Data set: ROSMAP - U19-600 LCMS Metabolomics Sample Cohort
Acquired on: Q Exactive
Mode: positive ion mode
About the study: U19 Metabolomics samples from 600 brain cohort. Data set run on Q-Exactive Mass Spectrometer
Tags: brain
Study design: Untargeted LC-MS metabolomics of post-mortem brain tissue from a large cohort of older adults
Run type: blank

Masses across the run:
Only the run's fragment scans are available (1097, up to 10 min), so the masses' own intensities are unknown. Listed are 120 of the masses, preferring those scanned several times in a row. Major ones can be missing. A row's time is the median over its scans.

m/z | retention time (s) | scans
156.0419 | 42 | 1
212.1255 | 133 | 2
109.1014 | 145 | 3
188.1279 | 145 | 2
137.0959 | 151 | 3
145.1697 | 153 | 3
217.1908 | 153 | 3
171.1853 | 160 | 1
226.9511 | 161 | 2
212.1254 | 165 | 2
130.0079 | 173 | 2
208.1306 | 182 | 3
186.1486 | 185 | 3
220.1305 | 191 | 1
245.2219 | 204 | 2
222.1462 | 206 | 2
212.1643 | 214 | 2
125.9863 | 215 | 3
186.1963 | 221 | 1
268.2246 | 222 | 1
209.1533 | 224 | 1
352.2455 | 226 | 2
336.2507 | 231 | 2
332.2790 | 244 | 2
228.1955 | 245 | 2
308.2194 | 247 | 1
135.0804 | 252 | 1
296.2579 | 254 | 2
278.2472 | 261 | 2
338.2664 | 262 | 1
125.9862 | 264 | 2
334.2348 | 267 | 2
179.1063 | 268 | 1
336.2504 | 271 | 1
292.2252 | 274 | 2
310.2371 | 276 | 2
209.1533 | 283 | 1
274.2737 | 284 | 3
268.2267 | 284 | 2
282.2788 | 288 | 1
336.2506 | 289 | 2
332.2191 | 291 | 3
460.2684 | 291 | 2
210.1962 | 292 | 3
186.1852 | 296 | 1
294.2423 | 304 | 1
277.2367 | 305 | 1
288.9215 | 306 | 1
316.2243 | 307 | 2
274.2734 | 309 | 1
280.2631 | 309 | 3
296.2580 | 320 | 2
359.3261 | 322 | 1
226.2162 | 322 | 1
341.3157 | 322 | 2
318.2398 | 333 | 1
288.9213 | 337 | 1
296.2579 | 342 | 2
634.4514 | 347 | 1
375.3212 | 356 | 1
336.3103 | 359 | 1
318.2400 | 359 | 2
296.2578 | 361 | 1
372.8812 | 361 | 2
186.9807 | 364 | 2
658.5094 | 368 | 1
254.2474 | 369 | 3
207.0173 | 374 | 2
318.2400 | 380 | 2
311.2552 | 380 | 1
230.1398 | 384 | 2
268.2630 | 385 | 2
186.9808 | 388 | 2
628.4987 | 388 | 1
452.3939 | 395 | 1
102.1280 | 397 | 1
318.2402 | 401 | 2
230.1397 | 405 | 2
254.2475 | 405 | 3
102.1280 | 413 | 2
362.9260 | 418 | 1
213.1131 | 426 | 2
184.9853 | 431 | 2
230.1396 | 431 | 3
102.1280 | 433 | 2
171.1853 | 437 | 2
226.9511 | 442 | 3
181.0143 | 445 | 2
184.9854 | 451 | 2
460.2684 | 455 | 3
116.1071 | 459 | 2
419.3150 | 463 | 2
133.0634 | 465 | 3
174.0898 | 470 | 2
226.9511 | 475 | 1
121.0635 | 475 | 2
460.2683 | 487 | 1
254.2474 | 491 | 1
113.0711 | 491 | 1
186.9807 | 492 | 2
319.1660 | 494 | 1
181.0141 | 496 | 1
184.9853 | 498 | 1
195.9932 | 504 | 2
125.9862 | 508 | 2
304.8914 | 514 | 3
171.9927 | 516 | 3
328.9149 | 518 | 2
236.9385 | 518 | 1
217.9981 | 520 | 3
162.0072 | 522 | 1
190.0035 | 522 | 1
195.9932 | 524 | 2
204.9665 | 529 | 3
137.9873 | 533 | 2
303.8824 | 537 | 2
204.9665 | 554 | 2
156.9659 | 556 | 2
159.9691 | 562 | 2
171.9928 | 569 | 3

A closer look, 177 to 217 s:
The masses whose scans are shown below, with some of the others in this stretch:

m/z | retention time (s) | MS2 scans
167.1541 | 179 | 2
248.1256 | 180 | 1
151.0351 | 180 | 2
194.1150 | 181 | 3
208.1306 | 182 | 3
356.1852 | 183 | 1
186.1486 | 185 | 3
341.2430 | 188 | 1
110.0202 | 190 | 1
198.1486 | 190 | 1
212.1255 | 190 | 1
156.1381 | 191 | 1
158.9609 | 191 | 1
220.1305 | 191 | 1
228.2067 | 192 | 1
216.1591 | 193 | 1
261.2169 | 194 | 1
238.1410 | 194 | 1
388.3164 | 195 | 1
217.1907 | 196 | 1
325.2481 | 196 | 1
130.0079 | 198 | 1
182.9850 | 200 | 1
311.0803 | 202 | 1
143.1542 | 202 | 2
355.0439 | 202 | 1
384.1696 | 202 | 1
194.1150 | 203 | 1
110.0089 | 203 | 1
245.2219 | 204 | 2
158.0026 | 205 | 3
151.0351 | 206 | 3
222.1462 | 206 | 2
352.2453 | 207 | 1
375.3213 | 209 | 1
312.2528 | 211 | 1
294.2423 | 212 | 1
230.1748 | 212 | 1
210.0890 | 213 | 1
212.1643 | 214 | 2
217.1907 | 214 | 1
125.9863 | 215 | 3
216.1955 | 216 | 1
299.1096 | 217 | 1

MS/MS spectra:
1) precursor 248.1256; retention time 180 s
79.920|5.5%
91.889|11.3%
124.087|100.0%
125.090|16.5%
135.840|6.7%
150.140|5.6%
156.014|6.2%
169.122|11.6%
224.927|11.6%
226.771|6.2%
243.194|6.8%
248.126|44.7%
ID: Ion formula probably C12H19NNaO3+. Another ion of the same compound would help confirm this.
Peak assignments:
- 169.122 = C10H17O2+
- 248.126 = C12H19NNaO3+ (precursor)

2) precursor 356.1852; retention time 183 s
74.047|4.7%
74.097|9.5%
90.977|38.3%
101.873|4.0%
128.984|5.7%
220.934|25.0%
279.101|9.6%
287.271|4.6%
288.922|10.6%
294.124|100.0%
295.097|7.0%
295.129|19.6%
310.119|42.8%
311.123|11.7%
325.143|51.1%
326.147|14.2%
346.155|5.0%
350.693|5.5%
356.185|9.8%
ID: Ion formula C21H26NO4+; adduct and structure open. This scan alone may not settle the call.
Peak assignments:
- 74.097 = C4H12N+
- 279.101 = C18H15O3+
- 294.124 = C19H18O3+•
- 310.119 = C19H18O4+•
- 325.143 = C20H21O4+
- 356.185 = C21H26NO4+ (precursor)

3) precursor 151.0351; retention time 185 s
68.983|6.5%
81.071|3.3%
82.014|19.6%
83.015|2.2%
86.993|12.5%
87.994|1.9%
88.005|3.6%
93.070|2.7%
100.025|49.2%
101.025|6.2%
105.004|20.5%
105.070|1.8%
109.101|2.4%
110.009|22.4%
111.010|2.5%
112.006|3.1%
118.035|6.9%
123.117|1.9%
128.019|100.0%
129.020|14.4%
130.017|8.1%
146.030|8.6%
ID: Likely magnesium adduct ion: MgC5H7N2O2+.

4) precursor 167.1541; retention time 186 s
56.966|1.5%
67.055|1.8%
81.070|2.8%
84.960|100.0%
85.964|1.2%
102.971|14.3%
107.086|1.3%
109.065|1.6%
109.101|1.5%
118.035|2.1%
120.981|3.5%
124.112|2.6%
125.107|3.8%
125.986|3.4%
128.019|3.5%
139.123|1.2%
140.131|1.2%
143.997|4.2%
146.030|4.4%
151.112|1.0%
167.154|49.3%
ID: Ion formula probably C10H19N2+. This spectrum alone may not be enough to confirm it. Some main peaks are unassigned, so the spectrum may be mixed.

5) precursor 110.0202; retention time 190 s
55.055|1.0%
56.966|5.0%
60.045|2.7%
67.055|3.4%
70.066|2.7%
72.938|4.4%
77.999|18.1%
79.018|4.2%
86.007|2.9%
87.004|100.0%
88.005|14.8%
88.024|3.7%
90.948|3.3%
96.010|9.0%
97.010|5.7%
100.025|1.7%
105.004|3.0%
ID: Reads as inorganic or metal-containing ion. This scan alone may not settle the call.

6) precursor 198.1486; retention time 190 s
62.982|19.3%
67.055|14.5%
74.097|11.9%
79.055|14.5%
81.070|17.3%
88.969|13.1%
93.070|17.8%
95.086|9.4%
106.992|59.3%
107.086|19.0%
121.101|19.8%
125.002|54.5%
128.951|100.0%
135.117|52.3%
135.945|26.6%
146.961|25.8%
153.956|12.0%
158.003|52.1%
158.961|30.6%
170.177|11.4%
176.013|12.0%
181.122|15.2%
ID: Ion formula probably C11H20NO2+. This scan alone may not settle the call. Some main peaks are unassigned, so the spectrum may be mixed.

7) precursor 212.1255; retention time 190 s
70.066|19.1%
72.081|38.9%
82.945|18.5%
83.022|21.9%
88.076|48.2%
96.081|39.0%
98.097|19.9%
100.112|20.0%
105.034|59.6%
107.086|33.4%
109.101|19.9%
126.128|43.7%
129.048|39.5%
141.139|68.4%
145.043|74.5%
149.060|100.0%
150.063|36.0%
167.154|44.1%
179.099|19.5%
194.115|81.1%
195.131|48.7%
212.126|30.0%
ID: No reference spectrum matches. Formula: undetermined. Neutral losses: H2O to 194.115. Low-mass fragments fit 126.128 C8H16N+, 100.112 C6H14N+, 98.097 C6H12N+, 88.076 C4H10NO+, 72.081 C4H10N+, 70.066 C4H8N+. Commonly read as 70.066 (proline immonium), though other structures fit.

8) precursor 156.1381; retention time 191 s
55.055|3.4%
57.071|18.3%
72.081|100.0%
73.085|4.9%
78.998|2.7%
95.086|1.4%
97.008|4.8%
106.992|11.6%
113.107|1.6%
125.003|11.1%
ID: Ion C9H18NO+, likely [M+H]+ of C9H17NO; structure open.
Peak assignments:
- 57.071 = C4H9+
- 72.081 = C4H10N+

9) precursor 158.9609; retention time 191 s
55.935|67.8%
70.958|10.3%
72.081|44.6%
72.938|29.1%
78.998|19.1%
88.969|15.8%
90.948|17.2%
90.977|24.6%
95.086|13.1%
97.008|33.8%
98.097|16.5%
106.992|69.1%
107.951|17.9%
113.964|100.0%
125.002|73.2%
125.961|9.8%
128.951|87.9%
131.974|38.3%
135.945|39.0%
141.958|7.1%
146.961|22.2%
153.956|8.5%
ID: Reads as inorganic or metal-containing ion.

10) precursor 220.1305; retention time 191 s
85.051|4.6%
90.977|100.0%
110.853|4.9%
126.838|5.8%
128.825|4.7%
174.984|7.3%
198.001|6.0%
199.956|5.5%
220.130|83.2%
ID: Reads as inorganic or metal-containing ion.

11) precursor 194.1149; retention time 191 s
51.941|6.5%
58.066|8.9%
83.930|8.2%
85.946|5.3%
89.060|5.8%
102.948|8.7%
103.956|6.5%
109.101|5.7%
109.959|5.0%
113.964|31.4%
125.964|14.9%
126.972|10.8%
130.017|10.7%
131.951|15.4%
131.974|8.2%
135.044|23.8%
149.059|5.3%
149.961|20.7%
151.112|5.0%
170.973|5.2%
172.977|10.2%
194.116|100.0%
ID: Reads as inorganic or metal-containing ion. This scan alone may not settle the call.

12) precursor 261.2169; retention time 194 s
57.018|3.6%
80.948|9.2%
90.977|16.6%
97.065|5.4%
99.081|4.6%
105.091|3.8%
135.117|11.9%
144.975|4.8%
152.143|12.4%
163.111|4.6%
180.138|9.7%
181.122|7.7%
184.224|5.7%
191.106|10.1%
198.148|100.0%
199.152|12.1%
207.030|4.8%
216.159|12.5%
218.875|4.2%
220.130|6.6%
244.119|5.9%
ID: Ion formula probably C13H29N2O3+. Another ion of the same compound would help confirm this.
Peak assignments:
- 97.065 = C6H9O+
- 99.081 = C6H11O+
- 135.117 = C10H15+
- 152.143 = C10H18N+
- 180.138 = C11H18NO+
- 198.148 = C11H20NO2+
- 216.159 = C11H22NO3+

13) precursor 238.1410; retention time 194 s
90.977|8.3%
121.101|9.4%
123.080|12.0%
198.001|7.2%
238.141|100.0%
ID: Ion C11H21NNaO3+, likely [M+Na]+ of C11H21NO3; structure open. Another ion of the same compound would help confirm this.
Peak assignments:
- 121.101 = C9H13+
- 123.080 = C8H11O+
- 238.141 = C11H21NNaO3+ (precursor)

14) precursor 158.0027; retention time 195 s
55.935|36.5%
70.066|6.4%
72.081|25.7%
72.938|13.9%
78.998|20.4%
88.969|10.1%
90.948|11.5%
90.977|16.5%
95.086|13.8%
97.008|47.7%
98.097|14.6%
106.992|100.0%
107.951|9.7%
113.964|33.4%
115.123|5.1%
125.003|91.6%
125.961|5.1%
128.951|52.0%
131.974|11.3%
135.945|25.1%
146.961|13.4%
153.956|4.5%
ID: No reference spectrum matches. Formula: undetermined.

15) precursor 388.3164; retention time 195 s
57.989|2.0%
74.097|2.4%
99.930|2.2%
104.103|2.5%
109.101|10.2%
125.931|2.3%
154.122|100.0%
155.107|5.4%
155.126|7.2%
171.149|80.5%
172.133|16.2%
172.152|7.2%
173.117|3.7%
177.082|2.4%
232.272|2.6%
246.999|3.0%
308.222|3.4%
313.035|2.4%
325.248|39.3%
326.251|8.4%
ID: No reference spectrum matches. Candidate ion formulas, none certain: C20H42N3O4+, score 0.10. Low-mass fragments fit 155.107 C9H15O2+, 109.101 C8H13+.

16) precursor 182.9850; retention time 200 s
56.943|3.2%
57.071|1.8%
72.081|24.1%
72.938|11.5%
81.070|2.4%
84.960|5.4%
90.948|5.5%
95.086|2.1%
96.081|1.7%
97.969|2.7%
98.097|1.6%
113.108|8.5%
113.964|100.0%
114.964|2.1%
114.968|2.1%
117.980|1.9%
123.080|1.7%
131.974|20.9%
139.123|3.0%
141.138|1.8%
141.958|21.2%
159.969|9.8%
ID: Reads as inorganic or metal-containing ion.

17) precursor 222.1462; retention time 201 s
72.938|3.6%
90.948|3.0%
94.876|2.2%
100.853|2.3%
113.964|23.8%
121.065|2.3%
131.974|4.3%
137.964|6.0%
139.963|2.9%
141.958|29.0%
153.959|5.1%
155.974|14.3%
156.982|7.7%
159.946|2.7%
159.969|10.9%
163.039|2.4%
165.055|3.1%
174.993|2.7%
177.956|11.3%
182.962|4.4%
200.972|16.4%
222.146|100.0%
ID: Ion formula C11H21NNaO2+; adduct and structure open. Another ion of the same compound would help confirm this. Some main peaks are unassigned, so the spectrum may be mixed.

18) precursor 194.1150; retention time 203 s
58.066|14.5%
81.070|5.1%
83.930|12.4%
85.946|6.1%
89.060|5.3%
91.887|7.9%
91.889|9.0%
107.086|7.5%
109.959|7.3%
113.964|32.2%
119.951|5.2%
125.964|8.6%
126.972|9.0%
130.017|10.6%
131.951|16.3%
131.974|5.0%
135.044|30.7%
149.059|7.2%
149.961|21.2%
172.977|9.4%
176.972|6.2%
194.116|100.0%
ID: Reads as inorganic or metal-containing ion. This scan alone may not settle the call.

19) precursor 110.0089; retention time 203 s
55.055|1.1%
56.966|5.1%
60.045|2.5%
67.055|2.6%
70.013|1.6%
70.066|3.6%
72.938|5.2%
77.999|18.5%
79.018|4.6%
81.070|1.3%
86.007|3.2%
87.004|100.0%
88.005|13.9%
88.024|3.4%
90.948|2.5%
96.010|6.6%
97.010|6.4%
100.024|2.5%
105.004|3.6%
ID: Likely magnesium adduct ion: MgC3H4NO2+.

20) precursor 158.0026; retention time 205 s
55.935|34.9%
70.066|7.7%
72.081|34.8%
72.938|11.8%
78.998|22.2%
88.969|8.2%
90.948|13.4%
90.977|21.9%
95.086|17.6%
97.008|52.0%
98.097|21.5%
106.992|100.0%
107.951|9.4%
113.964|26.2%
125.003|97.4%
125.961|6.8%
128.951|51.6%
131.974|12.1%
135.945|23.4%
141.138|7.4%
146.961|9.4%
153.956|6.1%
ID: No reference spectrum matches. Formula: undetermined.

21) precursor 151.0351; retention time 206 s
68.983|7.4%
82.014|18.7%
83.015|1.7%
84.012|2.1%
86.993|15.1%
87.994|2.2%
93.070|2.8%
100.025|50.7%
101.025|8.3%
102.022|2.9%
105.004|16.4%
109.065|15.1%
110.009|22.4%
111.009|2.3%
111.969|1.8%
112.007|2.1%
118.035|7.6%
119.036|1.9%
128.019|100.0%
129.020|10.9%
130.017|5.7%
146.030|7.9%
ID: Likely magnesium adduct ion: MgC5H7N2O2+.

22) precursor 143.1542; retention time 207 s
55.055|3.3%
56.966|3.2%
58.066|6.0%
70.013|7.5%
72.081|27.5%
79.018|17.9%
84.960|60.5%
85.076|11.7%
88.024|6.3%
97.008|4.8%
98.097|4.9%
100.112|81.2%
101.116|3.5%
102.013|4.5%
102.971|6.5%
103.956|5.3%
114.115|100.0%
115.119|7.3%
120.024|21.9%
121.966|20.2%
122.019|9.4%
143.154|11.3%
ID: Ion C8H19N2+, likely [M+H]+ of C8H18N2; structure open.
Peak assignments:
- 58.066 = C3H8N+
- 72.081 = C4H10N+
- 85.076 = C4H9N2+
- 98.097 = C6H12N+
- 100.112 = C6H14N+
- 143.154 = C8H19N2+ (precursor)

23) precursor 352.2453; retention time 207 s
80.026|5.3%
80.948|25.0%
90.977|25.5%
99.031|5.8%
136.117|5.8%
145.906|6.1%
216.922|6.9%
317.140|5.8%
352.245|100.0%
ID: Ion formula C18H35NNaO4+; adduct and structure open. Another ion of the same compound would help confirm this.

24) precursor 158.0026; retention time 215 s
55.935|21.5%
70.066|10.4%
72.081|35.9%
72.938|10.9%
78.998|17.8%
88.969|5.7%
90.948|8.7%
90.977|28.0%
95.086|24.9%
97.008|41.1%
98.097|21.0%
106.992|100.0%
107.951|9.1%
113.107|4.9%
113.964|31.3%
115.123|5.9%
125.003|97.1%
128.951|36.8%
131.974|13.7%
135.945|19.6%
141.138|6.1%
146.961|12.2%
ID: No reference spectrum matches. Formula: undetermined.

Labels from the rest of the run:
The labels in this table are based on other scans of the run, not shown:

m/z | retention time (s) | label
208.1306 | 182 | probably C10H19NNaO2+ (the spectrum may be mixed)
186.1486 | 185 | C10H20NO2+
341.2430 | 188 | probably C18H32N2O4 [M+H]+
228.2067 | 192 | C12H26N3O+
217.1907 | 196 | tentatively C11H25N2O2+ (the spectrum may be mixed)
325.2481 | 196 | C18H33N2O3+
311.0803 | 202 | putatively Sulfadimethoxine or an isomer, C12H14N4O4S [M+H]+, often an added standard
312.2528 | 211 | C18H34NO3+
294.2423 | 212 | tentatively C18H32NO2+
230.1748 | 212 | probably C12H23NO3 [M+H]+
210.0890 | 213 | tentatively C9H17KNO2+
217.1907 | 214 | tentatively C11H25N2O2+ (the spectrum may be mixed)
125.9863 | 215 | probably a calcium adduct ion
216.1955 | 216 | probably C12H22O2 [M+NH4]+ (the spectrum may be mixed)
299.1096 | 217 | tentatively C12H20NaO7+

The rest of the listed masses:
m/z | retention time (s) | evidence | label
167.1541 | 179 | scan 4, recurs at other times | tentatively C10H19N2+ (the spectrum may be mixed) (perhaps background, or a peak's tail)
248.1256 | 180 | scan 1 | tentatively C12H19NNaO3+
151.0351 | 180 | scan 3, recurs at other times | probably a magnesium adduct ion (perhaps background, or a peak's tail)
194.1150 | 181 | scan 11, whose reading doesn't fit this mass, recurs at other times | not assigned (perhaps background, or a peak's tail)
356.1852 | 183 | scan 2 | probably C21H26NO4+
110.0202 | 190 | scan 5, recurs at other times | probably an inorganic or metal-containing ion (perhaps background, or a peak's tail)
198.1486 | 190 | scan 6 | tentatively C11H20NO2+ (the spectrum may be mixed)
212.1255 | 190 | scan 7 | not assigned
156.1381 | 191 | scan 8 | probably C9H17NO [M+H]+
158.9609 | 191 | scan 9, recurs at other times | probably an inorganic or metal-containing ion (perhaps background, or a peak's tail)
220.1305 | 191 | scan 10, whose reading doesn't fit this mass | not assigned
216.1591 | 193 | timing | probably [M+H]+ of the molecule that gives 238.1410 (C11H21NO3)
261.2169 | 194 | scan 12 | tentatively C13H29N2O3+
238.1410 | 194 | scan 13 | probably C11H21NO3 [M+Na]+
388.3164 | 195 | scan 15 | not assigned
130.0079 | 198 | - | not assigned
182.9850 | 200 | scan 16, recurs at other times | probably an inorganic or metal-containing ion (perhaps background, or a peak's tail)
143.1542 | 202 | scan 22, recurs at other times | probably C8H18N2 [M+H]+ (perhaps background, or a peak's tail)
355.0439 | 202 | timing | probably [M+2Na-H]+ of the molecule that gives 311.0803 (putatively Sulfadimethoxine or an isomer), often an added standard
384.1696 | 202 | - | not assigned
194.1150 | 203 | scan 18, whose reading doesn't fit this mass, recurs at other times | not assigned (perhaps background, or a peak's tail)
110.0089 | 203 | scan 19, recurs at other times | probably a magnesium adduct ion (perhaps background, or a peak's tail)
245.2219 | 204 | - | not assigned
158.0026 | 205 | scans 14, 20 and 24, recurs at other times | not assigned (perhaps background, or a peak's tail)
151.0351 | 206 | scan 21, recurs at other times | probably a magnesium adduct ion (perhaps background, or a peak's tail)
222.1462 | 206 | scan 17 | probably C11H21NNaO2+ (the spectrum may be mixed)
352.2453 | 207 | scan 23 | probably C18H35NNaO4+
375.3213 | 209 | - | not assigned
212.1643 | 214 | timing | probably [M+H-H2O]+ of the molecule that gives 230.1748 (C12H23NO3)

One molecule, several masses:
- At 194 s, 2 masses probably come from one molecule, C11H21NO3: 238.1410 [M+Na]+ and 216.1591 [M+H]+.
- At 202 s, 2 masses probably come from one molecule, putatively Sulfadimethoxine or an isomer (C12H14N4O4S), often an added standard: 311.0803 [M+H]+ and 355.0439 [M+2Na-H]+.
- At 212 s, 2 masses probably come from one molecule, C12H23NO3: 230.1748 [M+H]+ and 212.1643 [M+H-H2O]+.